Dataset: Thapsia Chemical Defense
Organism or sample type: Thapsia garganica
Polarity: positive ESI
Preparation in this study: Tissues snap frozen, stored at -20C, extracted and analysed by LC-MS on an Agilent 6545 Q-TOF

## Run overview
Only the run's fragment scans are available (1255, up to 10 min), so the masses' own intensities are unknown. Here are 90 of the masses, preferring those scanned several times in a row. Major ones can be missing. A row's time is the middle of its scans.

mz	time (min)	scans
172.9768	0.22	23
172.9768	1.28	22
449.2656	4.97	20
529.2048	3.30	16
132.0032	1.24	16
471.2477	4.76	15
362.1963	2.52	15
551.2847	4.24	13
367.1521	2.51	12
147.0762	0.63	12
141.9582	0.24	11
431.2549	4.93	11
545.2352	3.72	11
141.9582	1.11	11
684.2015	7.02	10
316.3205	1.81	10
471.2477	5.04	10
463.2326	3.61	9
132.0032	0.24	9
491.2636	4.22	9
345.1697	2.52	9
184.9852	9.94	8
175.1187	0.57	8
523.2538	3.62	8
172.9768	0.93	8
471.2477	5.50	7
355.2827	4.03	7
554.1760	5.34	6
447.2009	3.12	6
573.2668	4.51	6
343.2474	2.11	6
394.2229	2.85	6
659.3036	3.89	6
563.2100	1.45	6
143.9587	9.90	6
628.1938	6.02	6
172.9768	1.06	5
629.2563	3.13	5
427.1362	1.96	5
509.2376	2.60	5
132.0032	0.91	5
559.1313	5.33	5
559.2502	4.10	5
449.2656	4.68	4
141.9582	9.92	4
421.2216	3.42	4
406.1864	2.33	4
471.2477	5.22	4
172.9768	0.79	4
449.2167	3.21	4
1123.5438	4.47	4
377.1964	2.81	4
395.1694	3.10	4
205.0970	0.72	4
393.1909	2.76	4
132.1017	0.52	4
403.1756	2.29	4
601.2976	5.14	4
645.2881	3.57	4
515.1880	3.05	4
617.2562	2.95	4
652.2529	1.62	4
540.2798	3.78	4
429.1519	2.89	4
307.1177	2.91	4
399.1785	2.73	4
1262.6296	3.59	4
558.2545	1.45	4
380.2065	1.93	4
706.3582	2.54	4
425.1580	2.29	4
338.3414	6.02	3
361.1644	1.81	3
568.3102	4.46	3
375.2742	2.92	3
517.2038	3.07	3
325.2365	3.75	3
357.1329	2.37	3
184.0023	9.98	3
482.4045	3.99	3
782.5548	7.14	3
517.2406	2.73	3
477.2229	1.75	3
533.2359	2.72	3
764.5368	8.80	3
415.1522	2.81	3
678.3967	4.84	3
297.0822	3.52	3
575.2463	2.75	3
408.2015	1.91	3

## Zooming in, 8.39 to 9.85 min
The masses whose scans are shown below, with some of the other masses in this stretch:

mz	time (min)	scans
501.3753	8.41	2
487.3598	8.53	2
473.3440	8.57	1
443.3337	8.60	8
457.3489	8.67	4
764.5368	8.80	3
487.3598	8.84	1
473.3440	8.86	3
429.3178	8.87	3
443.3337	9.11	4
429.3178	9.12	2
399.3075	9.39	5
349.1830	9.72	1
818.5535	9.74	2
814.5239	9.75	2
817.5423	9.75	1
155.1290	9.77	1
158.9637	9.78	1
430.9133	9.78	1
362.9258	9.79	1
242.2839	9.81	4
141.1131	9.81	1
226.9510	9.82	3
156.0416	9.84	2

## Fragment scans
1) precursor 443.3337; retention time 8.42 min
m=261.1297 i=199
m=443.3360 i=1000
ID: Ion formula probably C23H48NaO6+. A better scan would help confirm this. (p = 0.85).
Candidates for C23H48O6 [M+Na]+, with the chance of each:
- 19% 2-[2-[2-[2-(2-tridecoxyethoxy)ethoxy]ethoxy]ethoxy]ethanol, CCCCCCCCCCCCCOCCOCCOCCOCCOCCO
- 3% CC(C)CCCCCCCCCCOCCOCCOCCOCCOCCO
- 3% CCCCCCCCCC(CCC)OCCOCCOCCOCCOCCO
- 75% something else
Assigned peaks:
- 443.3360 = precursor
- 261.1297 = C10H22NaO6+

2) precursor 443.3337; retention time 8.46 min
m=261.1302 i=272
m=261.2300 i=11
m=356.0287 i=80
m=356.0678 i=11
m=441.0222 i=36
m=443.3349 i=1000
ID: Ion formula probably C23H48NaO6+. (p = 0.59). Class: Organooxygen compounds.
Candidates for C23H48O6 [M+Na]+, with the chance of each:
- 19% 2-[2-[2-[2-(2-tridecoxyethoxy)ethoxy]ethoxy]ethoxy]ethanol, CCCCCCCCCCCCCOCCOCCOCCOCCOCCO
- 81% something else
Assigned peaks:
- 443.3349 = precursor
- 261.1302 = C10H22NaO6+

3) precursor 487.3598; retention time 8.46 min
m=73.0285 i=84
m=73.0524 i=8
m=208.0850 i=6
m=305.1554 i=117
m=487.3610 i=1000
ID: Likely formula C25H52O7 ([M+Na]+, ion C25H52NaO7+). A better scan would help confirm this. (p = 0.76).
Candidates for C25H52O7 [M+Na]+, with the chance of each:
- 35% CCCCCCCCCCCCCOCCOCCOCCOCCOCCOCCO
- 4% CC(C)CCCCCCCCCCOCCOCCOCCOCCOCCOCCO
- 61% something else
Assigned peaks:
- 487.3610 = precursor
- 305.1554 = C12H26NaO7+
- 73.0285 = C3H5O2+

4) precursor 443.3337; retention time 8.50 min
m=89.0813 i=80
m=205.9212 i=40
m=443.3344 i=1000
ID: Ion formula probably C23H48NaO6+. A better scan would help confirm this.

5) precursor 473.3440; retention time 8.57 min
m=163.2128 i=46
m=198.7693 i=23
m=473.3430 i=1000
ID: Ion formula probably C24H50NaO7+. A better scan would help confirm this.

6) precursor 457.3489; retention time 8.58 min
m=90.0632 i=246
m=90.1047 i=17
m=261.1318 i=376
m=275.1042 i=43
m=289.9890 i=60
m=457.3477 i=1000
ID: Ion formula probably C24H50NaO6+. A better scan would help confirm this. (p = 0.70).
Candidates for C24H50O6 [M+Na]+, with the chance of each:
- 24% CCCCCCCCCCCCCCOCCOCCOCCOCCOCCO
- 76% something else
Assigned peaks:
- 457.3477 = precursor
- 261.1318 = C10H22NaO6+

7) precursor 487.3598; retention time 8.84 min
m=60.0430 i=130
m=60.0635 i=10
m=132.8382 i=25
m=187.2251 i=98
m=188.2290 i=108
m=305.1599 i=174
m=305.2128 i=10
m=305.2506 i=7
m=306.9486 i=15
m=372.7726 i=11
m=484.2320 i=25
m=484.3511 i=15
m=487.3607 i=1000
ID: Ion formula probably C25H52NaO7+. A better scan would help confirm this.

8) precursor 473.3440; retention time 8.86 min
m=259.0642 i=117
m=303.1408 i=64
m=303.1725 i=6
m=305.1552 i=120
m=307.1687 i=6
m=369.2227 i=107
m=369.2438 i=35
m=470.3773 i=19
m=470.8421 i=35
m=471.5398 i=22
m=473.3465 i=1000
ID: Ion formula probably C24H50NaO7+. A better scan would help confirm this.

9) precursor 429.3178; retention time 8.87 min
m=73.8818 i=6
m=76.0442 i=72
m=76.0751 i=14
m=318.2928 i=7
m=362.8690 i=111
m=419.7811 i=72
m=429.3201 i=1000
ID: Ion formula probably C22H46NaO6+. A better scan would help confirm this.

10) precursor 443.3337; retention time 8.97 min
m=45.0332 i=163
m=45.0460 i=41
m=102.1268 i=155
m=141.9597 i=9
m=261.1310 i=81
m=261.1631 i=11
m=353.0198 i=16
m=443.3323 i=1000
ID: Ion formula probably C23H48NaO6+. A better scan would help confirm this. (p = 0.79).
Candidates for C23H48O6 [M+Na]+, with the chance of each:
- 20% 2-[2-[2-[2-(2-tridecoxyethoxy)ethoxy]ethoxy]ethoxy]ethanol, CCCCCCCCCCCCCOCCOCCOCCOCCOCCO
- 3% CC(C)CCCCCCCCCCOCCOCCOCCOCCOCCO
- 77% something else
Assigned peaks:
- 443.3323 = precursor
- 261.1310 = C10H22NaO6+
- 45.0332 = C2H5O+

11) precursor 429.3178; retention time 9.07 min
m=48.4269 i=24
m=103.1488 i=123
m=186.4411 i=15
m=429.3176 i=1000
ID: Ion formula probably C22H46NaO6+. A better scan would help confirm this.

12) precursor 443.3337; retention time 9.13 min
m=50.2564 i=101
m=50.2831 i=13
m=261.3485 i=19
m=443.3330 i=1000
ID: Ion formula probably C23H48NaO6+. A better scan would help confirm this.

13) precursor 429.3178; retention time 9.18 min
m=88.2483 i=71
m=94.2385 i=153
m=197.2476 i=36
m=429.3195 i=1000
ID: Ion formula probably C22H46NaO6+. A better scan would help confirm this.

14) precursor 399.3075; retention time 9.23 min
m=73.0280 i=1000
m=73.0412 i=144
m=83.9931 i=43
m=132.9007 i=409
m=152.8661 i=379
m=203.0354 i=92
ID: Ion formula probably C21H44NaO5+. A better scan would help confirm this. (p = 0.84).
Candidates for C21H44O5 [M+Na]+, with the chance of each:
- 28% 2-[2-[2-(2-tridecoxyethoxy)ethoxy]ethoxy]ethanol, CCCCCCCCCCCCCOCCOCCOCCOCCO
- 3% 2-[2-[2-(2-tridecan-5-yloxyethoxy)ethoxy]ethoxy]ethanol, CCCCCCCCC(CCCC)OCCOCCOCCOCCO
- 69% something else
Assigned peaks:
- 73.0280 = C3H5O2+

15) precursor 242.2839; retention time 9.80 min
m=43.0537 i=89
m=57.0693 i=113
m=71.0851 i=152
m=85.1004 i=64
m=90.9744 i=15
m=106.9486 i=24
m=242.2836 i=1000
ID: The ion is C16H36N+. (p = 1.00). Class: Organonitrogen compounds.
Assigned peaks:
- 242.2836 = precursor
- 85.1004 = C6H13+
- 71.0851 = C5H11+
- 57.0693 = C4H9+
- 43.0537 = C3H7+

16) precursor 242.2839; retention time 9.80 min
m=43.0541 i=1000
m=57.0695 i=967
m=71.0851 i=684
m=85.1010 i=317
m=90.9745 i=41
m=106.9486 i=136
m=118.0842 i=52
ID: The ion is C16H36N+. (p = 1.00). Class: Organonitrogen compounds.
Assigned peaks:
- 85.1010 = C6H13+
- 71.0851 = C5H11+
- 57.0695 = C4H9+
- 43.0541 = C3H7+

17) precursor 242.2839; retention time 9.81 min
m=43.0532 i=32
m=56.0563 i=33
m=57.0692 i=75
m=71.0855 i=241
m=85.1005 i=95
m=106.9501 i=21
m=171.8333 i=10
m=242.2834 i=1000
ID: The ion is C16H36N+. (p = 1.00). Class: Organonitrogen compounds.
Assigned peaks:
- 242.2834 = precursor
- 85.1005 = C6H13+
- 71.0855 = C5H11+
- 57.0692 = C4H9+
- 43.0532 = C3H7+

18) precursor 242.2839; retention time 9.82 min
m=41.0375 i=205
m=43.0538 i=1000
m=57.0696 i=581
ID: The ion is C16H36N+. (p = 1.00). Class: Organonitrogen compounds.
Assigned peaks:
- 57.0696 = C4H9+
- 43.0538 = C3H7+
- 41.0375 = C3H5+

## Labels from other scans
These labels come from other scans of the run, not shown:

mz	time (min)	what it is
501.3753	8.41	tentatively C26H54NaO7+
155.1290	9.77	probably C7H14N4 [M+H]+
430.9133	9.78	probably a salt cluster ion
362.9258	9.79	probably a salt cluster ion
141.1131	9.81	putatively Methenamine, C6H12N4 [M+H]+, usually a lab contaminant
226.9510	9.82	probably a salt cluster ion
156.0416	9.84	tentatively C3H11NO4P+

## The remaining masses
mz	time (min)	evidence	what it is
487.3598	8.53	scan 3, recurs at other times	probably C25H52O7 [M+Na]+ (perhaps background, or a peak's tail)
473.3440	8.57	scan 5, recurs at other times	tentatively C24H50NaO7+ (perhaps background, or a peak's tail)
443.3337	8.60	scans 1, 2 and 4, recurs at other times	tentatively C23H48NaO6+ (perhaps background, or a peak's tail)
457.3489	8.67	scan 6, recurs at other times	tentatively C24H50NaO6+ (perhaps background, or a peak's tail)
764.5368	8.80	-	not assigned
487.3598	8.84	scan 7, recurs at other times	tentatively C25H52NaO7+ (perhaps background, or a peak's tail)
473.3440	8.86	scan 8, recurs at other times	tentatively C24H50NaO7+ (perhaps background, or a peak's tail)
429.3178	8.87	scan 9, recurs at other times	tentatively C22H46NaO6+ (perhaps background, or a peak's tail)
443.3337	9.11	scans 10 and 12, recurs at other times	tentatively C23H48NaO6+ (perhaps background, or a peak's tail)
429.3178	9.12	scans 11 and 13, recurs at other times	tentatively C22H46NaO6+ (perhaps background, or a peak's tail)
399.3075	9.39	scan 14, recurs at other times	tentatively C21H44NaO5+ (perhaps background, or a peak's tail)
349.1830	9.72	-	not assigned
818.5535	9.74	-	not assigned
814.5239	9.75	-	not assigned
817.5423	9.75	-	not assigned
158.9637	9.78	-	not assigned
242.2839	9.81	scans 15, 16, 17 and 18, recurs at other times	C16H36N+ (perhaps background, or a peak's tail)